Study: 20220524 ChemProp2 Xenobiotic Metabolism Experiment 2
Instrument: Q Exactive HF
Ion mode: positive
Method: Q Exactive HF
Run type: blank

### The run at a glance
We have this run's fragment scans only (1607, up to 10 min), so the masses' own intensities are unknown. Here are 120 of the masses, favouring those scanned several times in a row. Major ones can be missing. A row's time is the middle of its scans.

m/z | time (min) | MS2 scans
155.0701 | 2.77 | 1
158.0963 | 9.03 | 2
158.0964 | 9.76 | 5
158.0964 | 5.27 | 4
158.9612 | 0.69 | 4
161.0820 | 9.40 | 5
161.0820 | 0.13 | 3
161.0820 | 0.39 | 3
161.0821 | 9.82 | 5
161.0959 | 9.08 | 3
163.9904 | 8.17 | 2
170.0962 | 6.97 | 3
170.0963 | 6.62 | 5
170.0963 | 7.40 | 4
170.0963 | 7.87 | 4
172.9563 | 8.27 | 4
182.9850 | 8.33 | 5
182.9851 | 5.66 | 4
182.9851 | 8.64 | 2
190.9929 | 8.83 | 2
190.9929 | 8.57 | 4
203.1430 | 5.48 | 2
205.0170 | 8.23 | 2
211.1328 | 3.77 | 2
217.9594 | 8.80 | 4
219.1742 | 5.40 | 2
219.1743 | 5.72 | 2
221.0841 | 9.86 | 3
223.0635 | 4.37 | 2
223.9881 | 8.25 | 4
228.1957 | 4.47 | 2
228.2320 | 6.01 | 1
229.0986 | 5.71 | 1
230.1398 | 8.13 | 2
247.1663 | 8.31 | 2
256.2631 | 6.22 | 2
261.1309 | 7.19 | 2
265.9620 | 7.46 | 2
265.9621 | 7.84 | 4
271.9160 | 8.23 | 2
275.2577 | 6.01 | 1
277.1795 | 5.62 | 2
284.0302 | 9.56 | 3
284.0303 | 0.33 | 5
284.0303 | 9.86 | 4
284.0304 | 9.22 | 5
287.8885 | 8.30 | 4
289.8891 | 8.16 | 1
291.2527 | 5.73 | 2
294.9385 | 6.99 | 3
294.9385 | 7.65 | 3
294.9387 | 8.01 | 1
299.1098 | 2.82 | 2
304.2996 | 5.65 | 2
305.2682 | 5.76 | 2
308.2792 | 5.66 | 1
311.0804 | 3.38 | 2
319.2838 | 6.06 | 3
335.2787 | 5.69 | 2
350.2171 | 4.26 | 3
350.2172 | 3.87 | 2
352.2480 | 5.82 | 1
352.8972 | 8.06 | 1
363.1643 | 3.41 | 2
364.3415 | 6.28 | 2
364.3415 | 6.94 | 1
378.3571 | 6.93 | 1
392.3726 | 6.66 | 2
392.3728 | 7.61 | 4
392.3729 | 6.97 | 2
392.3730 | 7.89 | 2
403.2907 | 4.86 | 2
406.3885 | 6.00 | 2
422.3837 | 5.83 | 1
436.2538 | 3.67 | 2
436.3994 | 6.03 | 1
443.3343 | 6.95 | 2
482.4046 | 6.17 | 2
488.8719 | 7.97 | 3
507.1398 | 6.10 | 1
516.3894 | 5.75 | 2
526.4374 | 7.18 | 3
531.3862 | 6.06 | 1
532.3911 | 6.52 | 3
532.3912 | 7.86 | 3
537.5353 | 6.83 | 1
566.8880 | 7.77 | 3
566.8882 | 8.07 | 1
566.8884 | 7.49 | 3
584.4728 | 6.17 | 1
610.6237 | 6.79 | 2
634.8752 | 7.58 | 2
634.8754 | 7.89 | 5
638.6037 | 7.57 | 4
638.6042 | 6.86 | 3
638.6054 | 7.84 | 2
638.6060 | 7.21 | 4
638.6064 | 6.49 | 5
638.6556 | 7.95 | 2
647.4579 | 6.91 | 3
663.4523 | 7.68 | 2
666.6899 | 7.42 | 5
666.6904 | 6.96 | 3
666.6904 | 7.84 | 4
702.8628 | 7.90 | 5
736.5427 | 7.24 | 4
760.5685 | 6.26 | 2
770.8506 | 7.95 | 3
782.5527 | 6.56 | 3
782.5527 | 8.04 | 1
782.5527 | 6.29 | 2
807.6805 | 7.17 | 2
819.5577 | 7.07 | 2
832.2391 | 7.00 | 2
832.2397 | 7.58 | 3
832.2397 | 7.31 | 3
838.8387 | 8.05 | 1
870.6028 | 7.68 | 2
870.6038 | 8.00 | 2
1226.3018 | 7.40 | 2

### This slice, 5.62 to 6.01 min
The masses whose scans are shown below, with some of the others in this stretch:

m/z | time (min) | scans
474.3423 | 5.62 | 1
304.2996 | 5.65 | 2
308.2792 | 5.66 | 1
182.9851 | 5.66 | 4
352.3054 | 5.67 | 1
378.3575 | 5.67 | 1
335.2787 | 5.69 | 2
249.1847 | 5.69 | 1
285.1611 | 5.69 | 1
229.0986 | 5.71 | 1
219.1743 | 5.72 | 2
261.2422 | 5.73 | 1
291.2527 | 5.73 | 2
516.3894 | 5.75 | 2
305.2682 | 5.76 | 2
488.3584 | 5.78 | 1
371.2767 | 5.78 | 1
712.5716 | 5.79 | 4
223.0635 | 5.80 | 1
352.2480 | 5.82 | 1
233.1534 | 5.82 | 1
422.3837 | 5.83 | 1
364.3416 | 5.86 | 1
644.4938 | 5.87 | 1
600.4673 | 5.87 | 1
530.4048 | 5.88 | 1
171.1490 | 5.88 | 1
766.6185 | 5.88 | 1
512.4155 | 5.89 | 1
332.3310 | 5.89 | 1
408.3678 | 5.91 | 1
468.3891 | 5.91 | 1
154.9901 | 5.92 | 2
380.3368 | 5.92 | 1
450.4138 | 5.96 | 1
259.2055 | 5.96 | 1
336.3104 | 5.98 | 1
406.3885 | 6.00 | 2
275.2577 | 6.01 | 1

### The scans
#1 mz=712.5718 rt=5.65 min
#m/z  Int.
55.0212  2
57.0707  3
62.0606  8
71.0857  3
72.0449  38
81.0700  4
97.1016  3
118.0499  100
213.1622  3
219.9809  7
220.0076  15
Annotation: Fragments with one fitting formula: 118.0499 C4H8NO3+, 72.0449 C3H6NO+, 62.0606 C2H8NO+.

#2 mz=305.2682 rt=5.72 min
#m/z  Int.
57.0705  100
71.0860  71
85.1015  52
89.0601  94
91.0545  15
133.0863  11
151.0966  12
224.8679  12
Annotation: [M+H]+ of C17H36O4; a weak lead is 2-[2-(2-undecoxyethoxy)ethoxy]ethanol, CCCCCCCCCCCOCCOCCOCCO or something close to it. Estimated probability 0.70. Class: Organooxygen compounds.
Assigned peaks:
- m/z 57.0705 C4H9+
- m/z 71.0860 C5H11+
- m/z 85.1015 C6H13+
- m/z 91.0545 C7H7+
- m/z 151.0966 C6H15O4+

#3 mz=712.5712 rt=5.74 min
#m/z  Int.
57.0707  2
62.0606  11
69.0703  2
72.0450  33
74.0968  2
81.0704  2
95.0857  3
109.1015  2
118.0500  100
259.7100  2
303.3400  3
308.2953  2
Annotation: Formula candidates: C41H78NO8+ 0.89. The first would be C41H77NO8 as [M+H]+. Under C41H78NO8+: fragments: 118.0500 C4H8NO3+, 72.0450 C3H6NO+, 62.0606 C2H8NO+.

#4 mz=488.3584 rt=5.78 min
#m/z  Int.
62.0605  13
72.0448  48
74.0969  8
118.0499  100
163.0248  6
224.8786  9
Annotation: Formula candidates: C26H50NO7+ 0.53. Under C26H50NO7+: assigned product ions: 163.0248 C5H7O6+, 118.0499 C4H8NO3+, 74.0969 C4H12N+, 72.0448 C3H6NO+, 62.0605 C2H8NO+.

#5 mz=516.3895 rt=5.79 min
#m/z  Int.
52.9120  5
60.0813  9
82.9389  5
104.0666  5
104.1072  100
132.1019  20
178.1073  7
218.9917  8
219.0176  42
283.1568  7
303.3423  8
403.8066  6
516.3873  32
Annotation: Likely LDGCC 18:1, CCCCCCCCC=CCCCCCCCC(=O)OCC(O)COC(OCC[N+](C)(C)C)C(=O)[O-] or a close isomer (C28H53NO7, [M+H]+). Estimated probability 0.77.
Candidates for C28H53NO7 [M+H]+, with the chance of each:
- 38% LDGCC 18:1, CCCCCCCCC=CCCCCCCCC(=O)OCC(O)COC(OCC[N+](C)(C)C)C(=O)[O-]
- 62% not listed
Assigned peaks:
- m/z 60.0813 C3H10N+
- m/z 104.1072 C5H14NO+
- m/z 132.1019 C6H14NO2+
- m/z 178.1073 C7H16NO4+
- m/z 516.3873 precursor

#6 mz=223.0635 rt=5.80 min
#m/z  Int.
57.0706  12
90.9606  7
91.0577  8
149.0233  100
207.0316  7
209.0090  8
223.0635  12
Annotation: Probably not a sample metabolite as such: calcium adduct ion, CaC10H15O3+. Estimated probability 0.57.

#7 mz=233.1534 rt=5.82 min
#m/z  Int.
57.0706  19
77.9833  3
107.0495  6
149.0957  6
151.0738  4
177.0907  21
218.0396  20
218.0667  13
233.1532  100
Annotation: The ion is C15H21O2+. Estimated probability 0.99.
Assigned peaks:
- m/z 57.0706 C4H9+
- m/z 107.0495 C7H7O+
- m/z 149.0957 C10H13O+ (loss of C5H8O)
- m/z 177.0907 C11H13O2+ (loss of C4H8)
- m/z 233.1532 precursor

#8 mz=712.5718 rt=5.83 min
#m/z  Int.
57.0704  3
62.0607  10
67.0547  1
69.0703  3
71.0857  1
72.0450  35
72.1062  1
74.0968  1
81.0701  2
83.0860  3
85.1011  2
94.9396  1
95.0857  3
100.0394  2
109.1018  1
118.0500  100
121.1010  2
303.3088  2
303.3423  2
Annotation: Formula candidates: C41H78NO8+ 0.84. The first would be C41H77NO8 as [M+H]+. Under C41H78NO8+: fragments: 118.0500 C4H8NO3+, 72.0450 C3H6NO+, 62.0607 C2H8NO+.

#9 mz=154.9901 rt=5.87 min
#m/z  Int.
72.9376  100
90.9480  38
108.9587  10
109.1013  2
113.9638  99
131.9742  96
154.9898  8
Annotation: Likely inorganic or metal-containing ion. Estimated probability 0.80.

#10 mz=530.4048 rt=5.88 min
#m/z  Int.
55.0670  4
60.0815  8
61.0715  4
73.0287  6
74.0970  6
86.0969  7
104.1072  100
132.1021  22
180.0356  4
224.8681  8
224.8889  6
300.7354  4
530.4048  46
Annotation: The ion is C29H56NO7+. Estimated probability 0.99.
Candidates for C29H55NO7 [M+H]+, with the chance of each:
- 25% CCCCCCCCCC=CCCCCCCCC(=O)OCC(O)COC(OCC[N+](C)(C)C)C(=O)[O-]
- 75% not listed
Assigned peaks:
- m/z 60.0815 C3H10N+
- m/z 73.0287 C3H5O2+
- m/z 74.0970 C4H12N+
- m/z 86.0969 C5H12N+
- m/z 104.1072 C5H14NO+
- m/z 132.1021 C6H14NO2+
- m/z 530.4048 precursor

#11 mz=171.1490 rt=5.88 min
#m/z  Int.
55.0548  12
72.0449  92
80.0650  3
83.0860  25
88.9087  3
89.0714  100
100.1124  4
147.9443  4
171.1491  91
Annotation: C9H19N2O+; most likely C9H18N2O as [M+H]+. No structure assigned. Estimated probability 0.90.
Candidates for C9H18N2O [M+H]+, with the chance of each:
- 28% 3-Cyclohexyl-1,1-dimethylurea, CN(C)C(=O)NC1CCCCC1
- 72% not listed
Assigned peaks:
- m/z 55.0548 C4H7+
- m/z 72.0449 C3H6NO+ (loss of C6H13N)
- m/z 83.0860 C6H11+ (loss of C3H8N2O)
- m/z 89.0714 C3H9N2O+ (loss of C6H10)
- m/z 100.1124 C6H14N+ (loss of C3H5NO)
- m/z 171.1491 precursor

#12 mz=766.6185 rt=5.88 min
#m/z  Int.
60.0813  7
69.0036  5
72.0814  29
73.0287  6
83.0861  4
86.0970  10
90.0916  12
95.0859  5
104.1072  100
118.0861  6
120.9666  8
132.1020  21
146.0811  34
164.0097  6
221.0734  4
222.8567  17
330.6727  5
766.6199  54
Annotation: C45H84NO8+; most likely C45H83NO8 as [M+H]+. No structure assigned. Estimated probability 0.88.
Assigned peaks:
- m/z 60.0813 C3H10N+
- m/z 72.0814 C4H10N+
- m/z 73.0287 C3H5O2+
- m/z 83.0861 C6H11+
- m/z 86.0970 C5H12N+
- m/z 90.0916 C4H12NO+
- m/z 95.0859 C7H11+
- m/z 104.1072 C5H14NO+
- m/z 118.0861 C5H12NO2+
- m/z 132.1020 C6H14NO2+
- m/z 146.0811 C6H12NO3+
- m/z 766.6199 precursor

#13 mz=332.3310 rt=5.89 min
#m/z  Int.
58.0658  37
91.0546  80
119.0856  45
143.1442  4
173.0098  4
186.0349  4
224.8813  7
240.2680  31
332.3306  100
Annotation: Ion formula probably C23H42N+. Estimated probability 0.79.
Candidates for C23H42N [M]+, with the chance of each:
- 27% dodecyl-[(4-ethylphenyl)methyl]-dimethylazanium, CCCCCCCCCCCC[N+](C)(C)Cc1ccc(CC)cc1
- 8% Benzyl-dimethyl-tetradecylammonium, CCCCCCCCCCCCCC[N+](C)(C)Cc1ccccc1
- 6% dodecyl-dimethyl-(1-phenylpropan-2-yl)azanium, CCCCCCCCCCCC[N+](C)(C)C(C)Cc1ccccc1
- 59% not listed
Assigned peaks:
- m/z 58.0658 C3H8N+
- m/z 91.0546 C7H7+
- m/z 119.0856 C9H11+
- m/z 240.2680 C16H34N+ (loss of C7H8)
- m/z 332.3306 precursor

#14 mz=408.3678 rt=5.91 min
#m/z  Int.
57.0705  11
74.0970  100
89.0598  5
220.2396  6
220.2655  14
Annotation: Ion formula probably C22H50NO5+. This spectrum alone may not be enough to confirm it. Estimated probability 0.68.
Assigned peaks:
- m/z 57.0705 C4H9+

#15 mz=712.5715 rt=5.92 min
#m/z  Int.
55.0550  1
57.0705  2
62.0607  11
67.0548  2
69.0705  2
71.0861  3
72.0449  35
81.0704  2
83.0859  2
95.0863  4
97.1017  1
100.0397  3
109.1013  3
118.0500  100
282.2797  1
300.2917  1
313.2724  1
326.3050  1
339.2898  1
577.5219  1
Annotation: Formula candidates: C41H78NO8+ 0.83. The first would be C41H77NO8 as [M+H]+. Under C41H78NO8+: assigned product ions: 118.0500 C4H8NO3+, 72.0449 C3H6NO+, 62.0607 C2H8NO+.

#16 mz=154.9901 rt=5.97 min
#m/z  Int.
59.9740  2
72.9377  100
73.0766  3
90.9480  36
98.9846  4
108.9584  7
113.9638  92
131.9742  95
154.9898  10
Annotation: Likely inorganic or metal-containing ion. Estimated probability 0.80.

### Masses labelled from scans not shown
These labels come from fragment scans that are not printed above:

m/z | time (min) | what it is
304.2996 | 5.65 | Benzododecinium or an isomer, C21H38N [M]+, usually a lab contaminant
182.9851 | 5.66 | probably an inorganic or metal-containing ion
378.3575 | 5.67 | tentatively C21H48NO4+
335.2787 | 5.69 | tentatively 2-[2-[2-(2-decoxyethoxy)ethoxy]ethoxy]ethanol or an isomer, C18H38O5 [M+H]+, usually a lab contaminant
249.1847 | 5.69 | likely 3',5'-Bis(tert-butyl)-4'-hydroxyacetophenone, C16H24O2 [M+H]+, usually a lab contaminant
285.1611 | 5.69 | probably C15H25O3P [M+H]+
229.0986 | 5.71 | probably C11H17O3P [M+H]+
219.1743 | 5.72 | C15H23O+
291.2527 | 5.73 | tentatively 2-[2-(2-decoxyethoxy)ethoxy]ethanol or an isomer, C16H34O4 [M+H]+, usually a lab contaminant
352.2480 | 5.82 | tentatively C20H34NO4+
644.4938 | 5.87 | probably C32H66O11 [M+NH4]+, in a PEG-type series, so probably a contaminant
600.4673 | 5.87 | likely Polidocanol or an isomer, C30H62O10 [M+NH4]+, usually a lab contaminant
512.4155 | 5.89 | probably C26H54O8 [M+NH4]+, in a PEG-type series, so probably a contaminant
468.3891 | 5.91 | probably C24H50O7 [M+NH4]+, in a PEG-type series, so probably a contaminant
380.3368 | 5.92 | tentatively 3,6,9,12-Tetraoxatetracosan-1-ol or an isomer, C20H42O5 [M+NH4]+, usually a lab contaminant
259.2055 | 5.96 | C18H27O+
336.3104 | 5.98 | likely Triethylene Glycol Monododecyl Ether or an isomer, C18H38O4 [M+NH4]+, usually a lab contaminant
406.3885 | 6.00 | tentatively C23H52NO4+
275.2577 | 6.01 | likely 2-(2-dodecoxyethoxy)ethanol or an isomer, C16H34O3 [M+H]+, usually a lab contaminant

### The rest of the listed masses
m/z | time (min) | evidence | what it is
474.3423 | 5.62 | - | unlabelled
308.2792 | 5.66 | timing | probably [M+NH4]+ of the molecule that gives 291.2527 (tentatively 2-[2-(2-decoxyethoxy)ethoxy]ethanol or an isomer), usually a lab contaminant
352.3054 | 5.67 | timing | probably [M+NH4]+ of the molecule that gives 335.2787 (C18H38O5), usually a lab contaminant
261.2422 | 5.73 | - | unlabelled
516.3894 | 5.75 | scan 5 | likely LDGCC 18:1 or an isomer, C28H53NO7 [M+H]+
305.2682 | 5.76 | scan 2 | tentatively 2-[2-(2-undecoxyethoxy)ethoxy]ethanol or an isomer, C17H36O4 [M+H]+, usually a lab contaminant
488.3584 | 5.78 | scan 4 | unlabelled
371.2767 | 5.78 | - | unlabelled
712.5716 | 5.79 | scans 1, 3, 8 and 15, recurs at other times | unlabelled (perhaps background, or a peak's tail)
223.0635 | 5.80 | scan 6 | probably a calcium adduct ion
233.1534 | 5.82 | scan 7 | C15H21O2+
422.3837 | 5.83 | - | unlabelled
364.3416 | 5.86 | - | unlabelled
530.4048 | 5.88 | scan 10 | C29H56NO7+
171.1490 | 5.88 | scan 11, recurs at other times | probably C9H18N2O [M+H]+ (perhaps background, or a peak's tail)
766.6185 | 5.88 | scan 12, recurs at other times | probably C45H83NO8 [M+H]+ (perhaps background, or a peak's tail)
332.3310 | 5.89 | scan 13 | tentatively C23H42N+
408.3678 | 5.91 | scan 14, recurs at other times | tentatively C22H50NO5+ (perhaps background, or a peak's tail)
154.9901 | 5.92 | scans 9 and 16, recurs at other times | probably an inorganic or metal-containing ion (perhaps background, or a peak's tail)
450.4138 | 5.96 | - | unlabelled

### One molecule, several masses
- At 5.69 min, 2 masses probably come from one molecule, tentatively 2-[2-[2-(2-decoxyethoxy)ethoxy]ethoxy]ethanol or an isomer (C18H38O5), usually a lab contaminant: 335.2787 [M+H]+ and 352.3054 [M+NH4]+.
- At 5.73 min, 2 masses probably come from one molecule, tentatively 2-[2-(2-decoxyethoxy)ethoxy]ethanol or an isomer (C16H34O4), usually a lab contaminant: 291.2527 [M+H]+ and 308.2792 [M+NH4]+.